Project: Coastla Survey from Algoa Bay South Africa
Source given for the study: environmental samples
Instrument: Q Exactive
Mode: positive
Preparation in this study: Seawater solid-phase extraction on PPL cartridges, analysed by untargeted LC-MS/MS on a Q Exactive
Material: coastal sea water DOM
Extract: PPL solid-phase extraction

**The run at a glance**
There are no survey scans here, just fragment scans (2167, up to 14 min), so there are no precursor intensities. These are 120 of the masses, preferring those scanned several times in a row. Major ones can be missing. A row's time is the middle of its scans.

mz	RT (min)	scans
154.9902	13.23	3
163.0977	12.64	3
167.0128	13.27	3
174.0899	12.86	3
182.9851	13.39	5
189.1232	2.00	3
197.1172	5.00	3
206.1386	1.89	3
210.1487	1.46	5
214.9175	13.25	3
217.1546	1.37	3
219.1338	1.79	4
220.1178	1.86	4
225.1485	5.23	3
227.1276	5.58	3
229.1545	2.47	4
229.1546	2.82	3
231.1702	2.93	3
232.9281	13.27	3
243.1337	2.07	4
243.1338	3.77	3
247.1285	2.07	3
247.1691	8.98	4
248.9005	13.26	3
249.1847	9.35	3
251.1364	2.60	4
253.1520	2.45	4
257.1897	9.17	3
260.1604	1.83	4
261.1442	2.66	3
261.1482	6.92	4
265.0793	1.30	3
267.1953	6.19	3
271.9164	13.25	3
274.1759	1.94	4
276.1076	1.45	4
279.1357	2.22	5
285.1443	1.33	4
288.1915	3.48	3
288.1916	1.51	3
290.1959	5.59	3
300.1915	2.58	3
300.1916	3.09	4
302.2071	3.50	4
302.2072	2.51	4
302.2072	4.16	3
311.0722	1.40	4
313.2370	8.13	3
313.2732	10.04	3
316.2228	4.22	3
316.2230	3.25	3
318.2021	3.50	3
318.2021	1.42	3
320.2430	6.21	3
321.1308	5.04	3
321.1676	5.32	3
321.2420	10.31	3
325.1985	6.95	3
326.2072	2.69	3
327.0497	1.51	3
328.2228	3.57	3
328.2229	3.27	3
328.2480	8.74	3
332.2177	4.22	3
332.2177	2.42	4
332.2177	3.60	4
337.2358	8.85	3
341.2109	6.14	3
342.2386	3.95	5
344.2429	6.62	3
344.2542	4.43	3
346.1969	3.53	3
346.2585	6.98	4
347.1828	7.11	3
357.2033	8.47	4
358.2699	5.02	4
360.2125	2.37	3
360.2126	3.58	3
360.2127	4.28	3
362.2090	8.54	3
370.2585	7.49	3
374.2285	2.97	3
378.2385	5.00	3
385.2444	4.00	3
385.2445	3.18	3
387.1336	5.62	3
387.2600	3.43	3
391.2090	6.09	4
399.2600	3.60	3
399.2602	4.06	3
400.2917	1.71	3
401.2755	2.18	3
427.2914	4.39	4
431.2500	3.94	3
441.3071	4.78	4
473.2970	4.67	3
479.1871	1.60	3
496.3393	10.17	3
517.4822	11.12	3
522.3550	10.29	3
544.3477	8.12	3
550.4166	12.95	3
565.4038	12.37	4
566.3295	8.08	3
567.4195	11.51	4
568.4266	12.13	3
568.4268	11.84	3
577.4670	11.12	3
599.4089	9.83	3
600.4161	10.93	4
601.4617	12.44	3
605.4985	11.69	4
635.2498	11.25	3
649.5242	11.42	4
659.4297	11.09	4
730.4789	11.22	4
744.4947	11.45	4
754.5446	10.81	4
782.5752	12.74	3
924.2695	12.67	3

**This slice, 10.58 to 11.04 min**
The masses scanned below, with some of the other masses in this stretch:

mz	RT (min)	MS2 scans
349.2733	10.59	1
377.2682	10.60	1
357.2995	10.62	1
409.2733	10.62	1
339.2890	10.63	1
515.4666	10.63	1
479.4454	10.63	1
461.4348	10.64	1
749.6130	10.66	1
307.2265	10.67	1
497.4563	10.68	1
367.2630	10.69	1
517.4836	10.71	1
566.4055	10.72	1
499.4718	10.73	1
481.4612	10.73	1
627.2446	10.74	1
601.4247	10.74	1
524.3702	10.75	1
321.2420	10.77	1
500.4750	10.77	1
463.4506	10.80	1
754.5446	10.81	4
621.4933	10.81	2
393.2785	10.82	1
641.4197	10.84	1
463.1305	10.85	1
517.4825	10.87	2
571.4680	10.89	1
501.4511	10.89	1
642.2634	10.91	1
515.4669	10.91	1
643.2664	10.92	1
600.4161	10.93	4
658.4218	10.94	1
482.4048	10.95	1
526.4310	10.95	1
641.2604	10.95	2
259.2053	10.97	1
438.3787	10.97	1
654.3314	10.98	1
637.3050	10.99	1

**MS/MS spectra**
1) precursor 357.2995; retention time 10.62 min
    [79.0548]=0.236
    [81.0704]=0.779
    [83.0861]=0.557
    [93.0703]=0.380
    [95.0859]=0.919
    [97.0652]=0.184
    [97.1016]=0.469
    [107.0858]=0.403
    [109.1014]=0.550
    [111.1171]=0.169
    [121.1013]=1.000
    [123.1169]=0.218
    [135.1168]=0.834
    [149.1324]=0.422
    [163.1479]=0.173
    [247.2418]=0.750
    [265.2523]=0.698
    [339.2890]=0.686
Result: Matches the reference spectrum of MG 18:1: C21H40O4, ion [M+H]+. Belongs to monoacylglycerol.
Peaks:
- 339.2890: C21H39O3+ (H2O lost)
- 265.2523: C18H33O+ (C3H8O3 lost)
- 247.2418: C18H31+
- 163.1479: C12H19+
- 149.1324: C11H17+
- 135.1168: C10H15+
- 123.1169: C9H15+
- 111.1171: C8H15+
- 109.1014: C8H13+
- 107.0858: C8H11+
- 97.1016: C7H13+
- 97.0652: C6H9O+
- 95.0859: C7H11+
- 93.0703: C7H9+
- 83.0861: C6H11+
- 81.0704: C6H9+

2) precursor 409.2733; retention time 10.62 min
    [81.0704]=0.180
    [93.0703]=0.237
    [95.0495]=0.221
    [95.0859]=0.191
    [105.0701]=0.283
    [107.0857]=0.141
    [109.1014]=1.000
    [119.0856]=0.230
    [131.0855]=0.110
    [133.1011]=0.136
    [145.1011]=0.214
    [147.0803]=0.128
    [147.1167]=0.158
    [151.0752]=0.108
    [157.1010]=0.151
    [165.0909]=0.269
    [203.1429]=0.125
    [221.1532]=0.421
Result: Composition C27H37O3+; not identified further. (p = 0.99). Likely class: Prenol lipids.
Peaks:
- 221.1532: C14H21O2+
- 203.1429: C14H19O+
- 165.0909: C10H13O2+
- 157.1010: C12H13+
- 151.0752: C9H11O2+
- 147.1167: C11H15+
- 147.0803: C10H11O+
- 145.1011: C11H13+
- 133.1011: C10H13+
- 131.0855: C10H11+
- 119.0856: C9H11+
- 109.1014: C8H13+
- 107.0857: C8H11+
- 105.0701: C8H9+
- 95.0859: C7H11+
- 95.0495: C6H7O+
- 93.0703: C7H9+
- 81.0704: C6H9+

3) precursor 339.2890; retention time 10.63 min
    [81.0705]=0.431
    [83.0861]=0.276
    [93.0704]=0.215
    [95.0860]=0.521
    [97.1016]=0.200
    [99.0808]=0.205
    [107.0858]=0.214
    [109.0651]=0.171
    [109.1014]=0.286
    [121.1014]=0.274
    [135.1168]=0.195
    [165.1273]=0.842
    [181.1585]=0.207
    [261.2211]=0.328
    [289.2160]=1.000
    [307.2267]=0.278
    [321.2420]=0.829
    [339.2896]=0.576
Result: Elutes with scan 1, and the two masses fit one molecule, C21H40O4, as [M+H]+ there and [M+H-H2O]+ here. The ion is then C21H39O3+.
Peaks:
- 339.2896: precursor
- 261.2211: C18H29O+
- 181.1585: C12H21O+
- 165.1273: C11H17O+
- 135.1168: C10H15+
- 109.1014: C8H13+
- 109.0651: C7H9O+
- 107.0858: C8H11+
- 99.0808: C6H11O+
- 97.1016: C7H13+
- 95.0860: C7H11+
- 93.0704: C7H9+
- 83.0861: C6H11+
- 81.0705: C6H9+

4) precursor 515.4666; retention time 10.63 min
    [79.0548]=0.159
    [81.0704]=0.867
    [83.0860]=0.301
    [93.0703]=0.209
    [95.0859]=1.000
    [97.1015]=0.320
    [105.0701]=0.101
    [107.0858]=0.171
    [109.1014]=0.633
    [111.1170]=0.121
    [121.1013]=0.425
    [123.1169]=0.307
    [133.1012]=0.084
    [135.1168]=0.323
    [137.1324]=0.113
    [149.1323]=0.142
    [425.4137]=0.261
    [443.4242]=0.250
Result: Ion C31H63O5+, likely [M+H]+ of C31H62O5; structure open. (p = 0.98).
Candidates for C31H62O5 [M+H]+, with the chance of each:
- 2-[2,2,3,3-tetrakis(2-hydroxyethyl)cyclohenicosyl]ethanol, OCCC1CCCCCCCCCCCCCCCCCCC(CCO)(CCO)C1(CCO)CCO, p=0.15
- [2,2,3,3-tetrakis(hydroxymethyl)cyclohexacosyl]methanol, OCC1CCCCCCCCCCCCCCCCCCCCCCCC(CO)(CO)C1(CO)CO, p=0.06
- not listed, p=0.79
Peaks:
- 443.4242: C31H55O+
- 425.4137: C31H53+
- 149.1323: C11H17+
- 137.1324: C10H17+
- 135.1168: C10H15+
- 133.1012: C10H13+
- 123.1169: C9H15+
- 111.1170: C8H15+
- 109.1014: C8H13+
- 107.0858: C8H11+
- 105.0701: C8H9+
- 97.1015: C7H13+
- 95.0859: C7H11+
- 93.0703: C7H9+
- 83.0860: C6H11+
- 81.0704: C6H9+
- 79.0548: C6H7+

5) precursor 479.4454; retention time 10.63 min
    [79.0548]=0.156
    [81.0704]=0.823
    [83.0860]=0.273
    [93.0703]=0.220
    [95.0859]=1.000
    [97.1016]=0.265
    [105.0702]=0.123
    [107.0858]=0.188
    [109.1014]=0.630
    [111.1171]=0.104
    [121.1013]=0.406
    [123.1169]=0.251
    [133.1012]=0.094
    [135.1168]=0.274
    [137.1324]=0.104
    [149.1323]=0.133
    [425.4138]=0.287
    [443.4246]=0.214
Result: Appears at about the same time as scan 4, and the two masses fit one molecule, C31H62O5, as [M+H]+ there and [M+H-2H2O]+ here. The ion is then C31H59O3+.
Peaks:
- 443.4246: C31H55O+ (2 H2O lost)
- 425.4138: C31H53+ (3 H2O lost)
- 149.1323: C11H17+
- 137.1324: C10H17+
- 135.1168: C10H15+
- 133.1012: C10H13+
- 123.1169: C9H15+
- 111.1171: C8H15+
- 109.1014: C8H13+
- 107.0858: C8H11+
- 105.0702: C8H9+
- 97.1016: C7H13+
- 95.0859: C7H11+
- 93.0703: C7H9+
- 83.0860: C6H11+
- 81.0704: C6H9+
- 79.0548: C6H7+

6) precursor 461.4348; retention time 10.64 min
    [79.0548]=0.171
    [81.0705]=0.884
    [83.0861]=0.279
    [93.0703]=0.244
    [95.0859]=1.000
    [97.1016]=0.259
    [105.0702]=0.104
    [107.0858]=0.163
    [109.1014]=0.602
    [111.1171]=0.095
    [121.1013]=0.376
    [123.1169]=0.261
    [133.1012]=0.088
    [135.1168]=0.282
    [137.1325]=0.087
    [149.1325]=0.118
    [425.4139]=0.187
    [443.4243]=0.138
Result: Composition C31H57O2+; not identified further. (p = 0.99).
Peaks:
- 443.4243: C31H55O+ (H2O lost)
- 425.4139: C31H53+ (2 H2O lost)
- 149.1325: C11H17+
- 137.1325: C10H17+
- 135.1168: C10H15+
- 133.1012: C10H13+
- 123.1169: C9H15+
- 111.1171: C8H15+
- 109.1014: C8H13+
- 107.0858: C8H11+
- 105.0702: C8H9+
- 97.1016: C7H13+
- 95.0859: C7H11+
- 93.0703: C7H9+
- 83.0861: C6H11+
- 81.0705: C6H9+
- 79.0548: C6H7+

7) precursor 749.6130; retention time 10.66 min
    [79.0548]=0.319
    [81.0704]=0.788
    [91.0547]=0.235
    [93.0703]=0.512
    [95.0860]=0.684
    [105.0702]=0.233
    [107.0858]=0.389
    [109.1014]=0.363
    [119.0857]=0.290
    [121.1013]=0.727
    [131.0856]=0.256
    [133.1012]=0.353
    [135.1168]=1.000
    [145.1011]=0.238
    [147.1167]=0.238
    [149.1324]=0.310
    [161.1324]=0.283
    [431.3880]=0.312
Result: Formula candidates: C42H85O10+ 0.72. The first would be C42H84O10 as [M+H]+. Assuming C42H85O10+: fragment formulas: 161.1324 C12H17+, 149.1324 C11H17+, 147.1167 C11H15+, 145.1011 C11H13+, 135.1168 C10H15+, 133.1012 C10H13+, 131.0856 C10H11+, 119.0857 C9H11+, 109.1014 C8H13+, 107.0858 C8H11+, 105.0702 C8H9+, 95.0860 C7H11+, 93.0703 C7H9+, 91.0547 C7H7+, 81.0704 C6H9+, 79.0548 C6H7+. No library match.

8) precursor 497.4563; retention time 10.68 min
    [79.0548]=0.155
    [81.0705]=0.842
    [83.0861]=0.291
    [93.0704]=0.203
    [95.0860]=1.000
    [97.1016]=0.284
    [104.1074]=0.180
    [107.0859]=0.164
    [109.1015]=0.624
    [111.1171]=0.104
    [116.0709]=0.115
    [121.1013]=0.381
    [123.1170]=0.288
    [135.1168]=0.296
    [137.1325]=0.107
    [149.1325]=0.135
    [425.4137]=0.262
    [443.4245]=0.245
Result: Comes out with scan 4, and together they fit one molecule, C31H62O5, as [M+H]+ there and [M+H-H2O]+ here. That would make the ion C31H61O4+.
Peaks:
- 443.4245: C31H55O+ (3 H2O lost)
- 425.4137: C31H53+
- 149.1325: C11H17+
- 137.1325: C10H17+
- 135.1168: C10H15+
- 123.1170: C9H15+
- 111.1171: C8H15+
- 109.1015: C8H13+
- 107.0859: C8H11+
- 97.1016: C7H13+
- 95.0860: C7H11+
- 93.0704: C7H9+
- 83.0861: C6H11+
- 81.0705: C6H9+
- 79.0548: C6H7+

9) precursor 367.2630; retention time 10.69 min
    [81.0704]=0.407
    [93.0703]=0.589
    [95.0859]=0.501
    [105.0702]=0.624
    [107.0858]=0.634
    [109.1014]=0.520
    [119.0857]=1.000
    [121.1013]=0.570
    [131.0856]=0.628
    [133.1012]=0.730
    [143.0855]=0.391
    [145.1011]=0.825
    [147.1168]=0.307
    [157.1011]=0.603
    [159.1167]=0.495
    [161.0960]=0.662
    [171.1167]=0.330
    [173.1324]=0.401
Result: Composition C25H35O2+; not identified further. (p = 0.99). Likely class: Prenol lipids.
Candidates, with the chance of each:
- CC(C=O)=CC=CC=C(C)C=CC=C(C)C=CC1C(C)=CC(O)CC1(C)C as [M+H]+, p=0.19
- CC(C=O)=CC=CC=C(C)C=CC=C(C)C=CC1(O)C(C)(C)CCCC1(C)O as [M+H-H2O]+, p=0.08
- not listed, p=0.73
Peaks:
- 173.1324: C13H17+
- 171.1167: C13H15+
- 161.0960: C11H13O+
- 159.1167: C12H15+
- 157.1011: C12H13+
- 147.1168: C11H15+
- 145.1011: C11H13+
- 143.0855: C11H11+
- 133.1012: C10H13+
- 131.0856: C10H11+
- 119.0857: C9H11+
- 109.1014: C8H13+
- 107.0858: C8H11+
- 105.0702: C8H9+
- 95.0859: C7H11+
- 93.0703: C7H9+
- 81.0704: C6H9+

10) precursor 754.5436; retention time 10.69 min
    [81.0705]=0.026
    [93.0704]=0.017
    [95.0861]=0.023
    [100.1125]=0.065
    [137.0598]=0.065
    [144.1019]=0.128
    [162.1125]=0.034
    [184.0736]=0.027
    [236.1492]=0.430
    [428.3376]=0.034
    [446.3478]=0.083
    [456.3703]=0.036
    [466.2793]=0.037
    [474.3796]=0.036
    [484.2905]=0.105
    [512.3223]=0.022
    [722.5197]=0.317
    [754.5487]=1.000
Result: Losses from the precursor: CH4O to 722.5197. Small ions: 162.1125 C7H16NO3+, 144.1019 C7H14NO2+, 100.1125 C6H14N+, 95.0861 C7H11+, 81.0705 C6H9+. Formula candidates: C42H76NO10+ 0.31. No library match.

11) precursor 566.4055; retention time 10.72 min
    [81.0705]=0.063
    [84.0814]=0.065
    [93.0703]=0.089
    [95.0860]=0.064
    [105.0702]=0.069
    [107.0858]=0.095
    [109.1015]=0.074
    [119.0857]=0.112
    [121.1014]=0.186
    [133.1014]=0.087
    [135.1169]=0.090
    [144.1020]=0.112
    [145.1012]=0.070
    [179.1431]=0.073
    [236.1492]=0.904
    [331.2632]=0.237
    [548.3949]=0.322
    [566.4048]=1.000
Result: Tentative composition C32H56NO7+. (p = 0.50).
Peaks:
- 566.4048: precursor
- 548.3949: C32H54NO6+ (H2O lost)
- 331.2632: C22H35O2+
- 236.1492: C10H22NO5+
- 179.1431: C12H19O+
- 145.1012: C11H13+
- 144.1020: C7H14NO2+
- 135.1169: C10H15+
- 133.1014: C10H13+
- 119.0857: C9H11+
- 109.1015: C8H13+
- 107.0858: C8H11+
- 105.0702: C8H9+
- 95.0860: C7H11+
- 93.0703: C7H9+
- 84.0814: C5H10N+
- 81.0705: C6H9+

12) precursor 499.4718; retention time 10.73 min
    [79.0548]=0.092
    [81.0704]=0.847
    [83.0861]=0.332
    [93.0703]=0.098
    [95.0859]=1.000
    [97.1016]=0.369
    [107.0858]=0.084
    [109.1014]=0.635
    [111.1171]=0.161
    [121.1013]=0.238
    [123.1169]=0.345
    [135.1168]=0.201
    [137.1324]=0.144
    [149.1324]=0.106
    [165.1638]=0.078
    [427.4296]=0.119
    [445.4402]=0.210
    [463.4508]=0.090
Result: Composition C31H63O4+; not identified further. (p = 1.00).
Peaks:
- 463.4508: C31H59O2+ (2 H2O lost)
- 445.4402: C31H57O+ (3 H2O lost)
- 427.4296: C31H55+
- 165.1638: C12H21+
- 149.1324: C11H17+
- 137.1324: C10H17+
- 135.1168: C10H15+
- 123.1169: C9H15+
- 111.1171: C8H15+
- 109.1014: C8H13+
- 107.0858: C8H11+
- 97.1016: C7H13+
- 95.0859: C7H11+
- 93.0703: C7H9+
- 83.0861: C6H11+
- 81.0704: C6H9+
- 79.0548: C6H7+

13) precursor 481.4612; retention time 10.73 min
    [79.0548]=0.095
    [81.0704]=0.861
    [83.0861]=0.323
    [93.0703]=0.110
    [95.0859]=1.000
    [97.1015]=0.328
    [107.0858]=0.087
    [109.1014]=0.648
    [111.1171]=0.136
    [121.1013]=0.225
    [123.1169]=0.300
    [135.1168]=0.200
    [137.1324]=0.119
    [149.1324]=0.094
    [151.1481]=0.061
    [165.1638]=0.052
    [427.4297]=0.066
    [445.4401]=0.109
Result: Composition C31H61O3+; not identified further. (p = 0.99).
Candidates, with the chance of each:
- 19,27-dimethyl-28-oxononacosanoic acid, CC(=O)C(C)CCCCCCCC(C)CCCCCCCCCCCCCCCCCC(=O)O as [M+H]+, p=0.06
- cyclohentriacontane-1,1,2,2-tetrol, OC1(O)CCCCCCCCCCCCCCCCCCCCCCCCCCCCCC1(O)O as [M+H-H2O]+, p=0.04
- not listed, p=0.90
Peaks:
- 445.4401: C31H57O+ (2 H2O lost)
- 427.4297: C31H55+ (3 H2O lost)
- 165.1638: C12H21+
- 151.1481: C11H19+
- 149.1324: C11H17+
- 137.1324: C10H17+
- 135.1168: C10H15+
- 123.1169: C9H15+
- 111.1171: C8H15+
- 109.1014: C8H13+
- 107.0858: C8H11+
- 97.1015: C7H13+
- 95.0859: C7H11+
- 93.0703: C7H9+
- 83.0861: C6H11+
- 81.0704: C6H9+
- 79.0548: C6H7+

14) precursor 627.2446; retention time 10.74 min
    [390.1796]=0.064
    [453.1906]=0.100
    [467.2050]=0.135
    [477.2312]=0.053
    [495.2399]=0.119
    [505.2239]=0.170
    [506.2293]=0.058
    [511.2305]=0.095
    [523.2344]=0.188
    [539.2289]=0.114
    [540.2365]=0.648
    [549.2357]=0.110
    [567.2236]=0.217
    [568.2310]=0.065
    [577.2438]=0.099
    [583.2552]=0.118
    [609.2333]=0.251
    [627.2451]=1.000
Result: Ion C34H35N4O8+, likely [M+H]+ of C34H34N4O8; structure open. (p = 0.85). Likely class: Tetrapyrroles and derivatives.
Peaks:
- 627.2451: precursor
- 609.2333: C34H33N4O7+ (H2O lost)
- 583.2552: C33H35N4O6+ (CO2 lost)
- 568.2310: C32H32N4O6+•
- 567.2236: C32H31N4O6+ (C2H4O2 lost)
- 539.2289: C31H31N4O5+ (C3H4O3 lost)
- 467.2050: C25H29N3O6+•
- 453.1906: C26H29O7+

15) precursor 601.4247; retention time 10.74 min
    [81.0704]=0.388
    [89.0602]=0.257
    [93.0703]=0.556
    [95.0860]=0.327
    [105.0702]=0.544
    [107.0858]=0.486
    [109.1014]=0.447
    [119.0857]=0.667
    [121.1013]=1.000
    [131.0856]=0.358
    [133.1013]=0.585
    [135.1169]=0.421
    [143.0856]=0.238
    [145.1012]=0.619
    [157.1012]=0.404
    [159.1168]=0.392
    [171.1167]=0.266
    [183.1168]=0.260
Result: Composition C40H57O4+; not identified further. (p = 1.00). Likely class: Prenol lipids.
Peaks:
- 183.1168: C14H15+
- 171.1167: C13H15+
- 159.1168: C12H15+
- 157.1012: C12H13+
- 145.1012: C11H13+
- 143.0856: C11H11+
- 135.1169: C10H15+
- 133.1013: C10H13+
- 131.0856: C10H11+
- 119.0857: C9H11+
- 109.1014: C8H13+
- 107.0858: C8H11+
- 105.0702: C8H9+
- 95.0860: C7H11+
- 93.0703: C7H9+
- 81.0704: C6H9+

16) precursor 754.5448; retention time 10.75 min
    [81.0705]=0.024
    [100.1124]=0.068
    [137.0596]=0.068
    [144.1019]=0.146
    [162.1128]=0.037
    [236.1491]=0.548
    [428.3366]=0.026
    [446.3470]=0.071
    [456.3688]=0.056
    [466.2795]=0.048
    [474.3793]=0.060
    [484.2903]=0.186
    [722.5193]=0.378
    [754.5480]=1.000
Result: Losses from the precursor: CH4O to 722.5193. Formula candidates: C42H76NO10+ 0.79. The first would be C42H75NO10 as [M+H]+. Assuming C42H76NO10+: fragment formulas: 722.5193 C41H72NO9+, 484.2903 C25H42NO8+, 474.3793 C26H52NO6+, 466.2795 C25H40NO7+, 456.3688 C26H50NO5+, 446.3470 C24H48NO6+, 428.3366 C24H46NO5+, 236.1491 C10H22NO5+, 162.1128 C7H16NO3+, 144.1019 C7H14NO2+, 137.0596 C8H9O2+, 100.1124 C6H14N+, 81.0705 C6H9+. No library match.

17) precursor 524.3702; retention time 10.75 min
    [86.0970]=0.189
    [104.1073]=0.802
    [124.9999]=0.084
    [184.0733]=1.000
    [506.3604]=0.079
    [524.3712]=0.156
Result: Level 3: LPC 18:0 | C26H54NO7P | [M+H]+.
Peaks:
- 524.3712: precursor
- 506.3604: C26H53NO6P+ (H2O lost)
- 184.0733: C5H15NO4P+
- 124.9999: C2H6O4P+
- 104.1073: C5H14NO+
- 86.0970: C5H12N+

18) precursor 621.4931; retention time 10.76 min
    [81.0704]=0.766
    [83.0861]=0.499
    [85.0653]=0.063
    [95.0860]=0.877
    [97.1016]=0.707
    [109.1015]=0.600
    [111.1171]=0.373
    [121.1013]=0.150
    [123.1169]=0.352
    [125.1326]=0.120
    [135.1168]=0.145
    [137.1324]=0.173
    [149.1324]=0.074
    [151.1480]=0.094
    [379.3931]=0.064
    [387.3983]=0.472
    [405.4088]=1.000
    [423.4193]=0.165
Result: Composition C34H69O9+; not identified further. (p = 0.99). Likely class: Fatty Acyls.
Peaks:
- 423.4193: C28H55O2+
- 379.3931: C26H51O+
- 151.1480: C11H19+
- 149.1324: C11H17+
- 137.1324: C10H17+
- 135.1168: C10H15+
- 125.1326: C9H17+
- 123.1169: C9H15+
- 111.1171: C8H15+
- 109.1015: C8H13+
- 97.1016: C7H13+
- 95.0860: C7H11+
- 85.0653: C5H9O+
- 83.0861: C6H11+
- 81.0704: C6H9+

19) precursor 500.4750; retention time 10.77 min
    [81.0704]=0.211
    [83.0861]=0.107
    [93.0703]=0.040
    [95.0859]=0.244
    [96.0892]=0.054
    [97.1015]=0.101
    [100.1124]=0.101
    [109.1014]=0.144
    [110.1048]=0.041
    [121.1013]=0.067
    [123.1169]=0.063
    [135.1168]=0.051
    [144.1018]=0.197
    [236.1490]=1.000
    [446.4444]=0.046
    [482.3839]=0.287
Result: Composition C31H63O4+; not identified further. The selected precursor is its M+1 isotope peak.

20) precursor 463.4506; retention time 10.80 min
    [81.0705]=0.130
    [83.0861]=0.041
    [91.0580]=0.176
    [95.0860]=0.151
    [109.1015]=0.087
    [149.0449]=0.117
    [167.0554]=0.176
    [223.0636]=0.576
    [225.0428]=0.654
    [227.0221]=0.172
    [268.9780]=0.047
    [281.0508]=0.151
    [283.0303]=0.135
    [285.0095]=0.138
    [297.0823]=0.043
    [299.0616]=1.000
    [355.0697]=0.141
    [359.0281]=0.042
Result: Small ions: 149.0449 C5H9O5+, 109.1015 C8H13+, 95.0860 C7H11+, 81.0705 C6H9+. No confident formula. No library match.

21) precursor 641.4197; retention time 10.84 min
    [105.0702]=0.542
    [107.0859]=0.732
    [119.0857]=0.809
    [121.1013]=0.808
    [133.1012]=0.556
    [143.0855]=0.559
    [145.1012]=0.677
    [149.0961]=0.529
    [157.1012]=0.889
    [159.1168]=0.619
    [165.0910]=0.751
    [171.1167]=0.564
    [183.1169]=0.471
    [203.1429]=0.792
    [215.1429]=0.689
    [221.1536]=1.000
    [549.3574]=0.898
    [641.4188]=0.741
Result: Composition C42H57O5+; not identified further. (p = 0.95). Likely class: Prenol lipids.
Candidates for C42H58O6 [M+H-H2O]+, with the chance of each:
- Fucoxanthin, CC(=O)OC1CC(C)(C)C(=C=CC(C)=CC=CC(C)=CC=CC=C(C)C=CC=C(C)C(=O)CC23OC2(C)CC(O)CC3(C)C)C(C)(O)C1, p=0.23
- not listed, p=0.77
Peaks:
- 641.4188: precursor
- 549.3574: C35H49O5+ (C7H8 lost)
- 221.1536: C14H21O2+
- 215.1429: C15H19O+
- 203.1429: C14H19O+
- 183.1169: C14H15+
- 171.1167: C13H15+
- 165.0910: C10H13O2+
- 159.1168: C12H15+
- 157.1012: C12H13+
- 149.0961: C10H13O+
- 145.1012: C11H13+
- 143.0855: C11H11+
- 133.1012: C10H13+
- 119.0857: C9H11+
- 107.0859: C8H11+
- 105.0702: C8H9+

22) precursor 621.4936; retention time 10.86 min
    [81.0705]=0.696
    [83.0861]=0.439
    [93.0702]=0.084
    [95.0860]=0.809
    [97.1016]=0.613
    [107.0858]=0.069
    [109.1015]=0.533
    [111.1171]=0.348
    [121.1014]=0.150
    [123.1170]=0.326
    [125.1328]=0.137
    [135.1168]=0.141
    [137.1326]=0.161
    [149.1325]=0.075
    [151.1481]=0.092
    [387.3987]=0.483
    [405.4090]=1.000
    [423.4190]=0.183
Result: Composition C34H69O9+; not identified further. (p = 0.99). Likely class: Fatty Acyls.
Peaks:
- 423.4190: C28H55O2+
- 151.1481: C11H19+
- 149.1325: C11H17+
- 137.1326: C10H17+
- 135.1168: C10H15+
- 125.1328: C9H17+
- 123.1170: C9H15+
- 111.1171: C8H15+
- 109.1015: C8H13+
- 107.0858: C8H11+
- 97.1016: C7H13+
- 95.0860: C7H11+
- 93.0702: C7H9+
- 83.0861: C6H11+
- 81.0705: C6H9+

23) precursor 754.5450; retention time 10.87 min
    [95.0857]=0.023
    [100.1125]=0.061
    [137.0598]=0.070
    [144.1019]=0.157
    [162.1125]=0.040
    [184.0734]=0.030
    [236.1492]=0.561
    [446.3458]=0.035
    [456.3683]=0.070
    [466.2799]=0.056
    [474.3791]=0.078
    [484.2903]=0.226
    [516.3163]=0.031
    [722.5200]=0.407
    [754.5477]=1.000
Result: Losses from the precursor: CH4O to 722.5200. Formula candidates: C42H76NO10+ 0.85. The first would be C42H75NO10 as [M+H]+. Assuming C42H76NO10+: fragment formulas: 722.5200 C41H72NO9+, 516.3163 C26H46NO9+, 484.2903 C25H42NO8+, 474.3791 C26H52NO6+, 466.2799 C25H40NO7+, 456.3683 C26H50NO5+, 236.1492 C10H22NO5+, 162.1125 C7H16NO3+, 144.1019 C7H14NO2+, 137.0598 C8H9O2+, 100.1125 C6H14N+, 95.0857 C7H11+. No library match.

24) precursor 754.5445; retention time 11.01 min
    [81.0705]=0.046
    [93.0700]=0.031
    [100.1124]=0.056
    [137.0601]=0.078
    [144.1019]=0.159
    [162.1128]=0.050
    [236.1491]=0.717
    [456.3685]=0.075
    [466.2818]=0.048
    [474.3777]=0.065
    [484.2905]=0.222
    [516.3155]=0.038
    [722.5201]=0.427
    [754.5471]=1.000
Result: Losses from the precursor: CH4O to 722.5201. Small ions: 162.1128 C7H16NO3+, 144.1019 C7H14NO2+, 137.0601 C8H9O2+, 100.1124 C6H14N+, 81.0705 C6H9+. No confident formula. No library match.

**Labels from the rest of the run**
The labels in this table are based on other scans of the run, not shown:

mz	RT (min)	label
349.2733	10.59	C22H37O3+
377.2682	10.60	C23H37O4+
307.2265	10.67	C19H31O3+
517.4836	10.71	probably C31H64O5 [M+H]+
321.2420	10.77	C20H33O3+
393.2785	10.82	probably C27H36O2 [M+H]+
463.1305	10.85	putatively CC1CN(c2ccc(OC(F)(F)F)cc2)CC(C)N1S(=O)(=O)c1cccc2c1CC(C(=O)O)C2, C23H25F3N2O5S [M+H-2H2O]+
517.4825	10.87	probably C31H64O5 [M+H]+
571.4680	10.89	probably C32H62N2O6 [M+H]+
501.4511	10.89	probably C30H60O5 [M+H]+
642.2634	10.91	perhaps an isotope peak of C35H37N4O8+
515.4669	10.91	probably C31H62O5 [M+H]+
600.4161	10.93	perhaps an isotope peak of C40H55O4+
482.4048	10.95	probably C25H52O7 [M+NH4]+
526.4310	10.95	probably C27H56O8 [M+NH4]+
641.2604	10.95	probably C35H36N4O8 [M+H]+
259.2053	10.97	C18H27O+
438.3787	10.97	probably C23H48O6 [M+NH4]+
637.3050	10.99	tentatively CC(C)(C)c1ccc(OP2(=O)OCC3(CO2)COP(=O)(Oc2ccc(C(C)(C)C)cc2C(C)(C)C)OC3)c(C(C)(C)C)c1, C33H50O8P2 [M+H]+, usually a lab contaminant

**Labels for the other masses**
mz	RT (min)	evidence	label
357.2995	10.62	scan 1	putatively MG 18:1, C21H40O4 [M+H]+
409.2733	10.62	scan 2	C27H37O3+
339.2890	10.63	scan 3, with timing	probably [M+H-H2O]+ of the molecule that gives 357.2995 (putatively MG 18:1)
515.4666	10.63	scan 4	probably C31H62O5 [M+H]+
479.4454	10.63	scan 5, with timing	probably [M+H-2H2O]+ of the molecule that gives 515.4666 (C31H62O5)
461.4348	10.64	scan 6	C31H57O2+
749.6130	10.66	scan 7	no label
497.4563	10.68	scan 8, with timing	probably [M+H-H2O]+ of the molecule that gives 515.4666 (C31H62O5)
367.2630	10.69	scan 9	C25H35O2+
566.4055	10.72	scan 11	tentatively C32H56NO7+
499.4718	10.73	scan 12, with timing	probably [M+H-H2O]+ of the molecule that gives 517.4836 (C31H64O5)
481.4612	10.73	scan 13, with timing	probably [M+H-2H2O]+ of the molecule that gives 517.4836 (C31H64O5)
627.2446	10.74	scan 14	probably C34H34N4O8 [M+H]+
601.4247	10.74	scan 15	C40H57O4+
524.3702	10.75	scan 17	LPC 18:0, C26H54NO7P [M+H]+
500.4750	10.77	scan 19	perhaps an isotope peak of C31H63O4+
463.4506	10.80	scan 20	no label
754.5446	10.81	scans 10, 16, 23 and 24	no label
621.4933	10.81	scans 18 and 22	C34H69O9+
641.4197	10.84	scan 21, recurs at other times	C42H57O5+ (perhaps background, or a peak's tail)
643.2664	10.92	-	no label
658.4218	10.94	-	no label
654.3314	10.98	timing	probably [M+NH4]+ of the molecule that gives 637.3050 (C33H50O8P2), usually a lab contaminant

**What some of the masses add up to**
- At 10.62 min, 2 masses probably come from one molecule, putatively MG 18:1 (C21H40O4): 357.2995 [M+H]+ and 339.2890 [M+H-H2O]+.
- At 10.63 min, 3 masses probably come from one molecule, C31H62O5: 515.4666 [M+H]+, 497.4563 [M+H-H2O]+ and 479.4454 [M+H-2H2O]+.
- At 10.71 min, 3 masses probably come from one molecule, C31H64O5: 517.4836 [M+H]+, 499.4718 [M+H-H2O]+ and 481.4612 [M+H-2H2O]+.
- At 10.99 min, 2 masses probably come from one molecule, tentatively CC(C)(C)c1ccc(OP2(=O)OCC3(CO2)COP(=O)(Oc2ccc(C(C)(C)C)cc2C(C)(C)C)OC3)c(C(C)(C)C)c1 (C33H50O8P2), usually a lab contaminant: 637.3050 [M+H]+ and 654.3314 [M+NH4]+.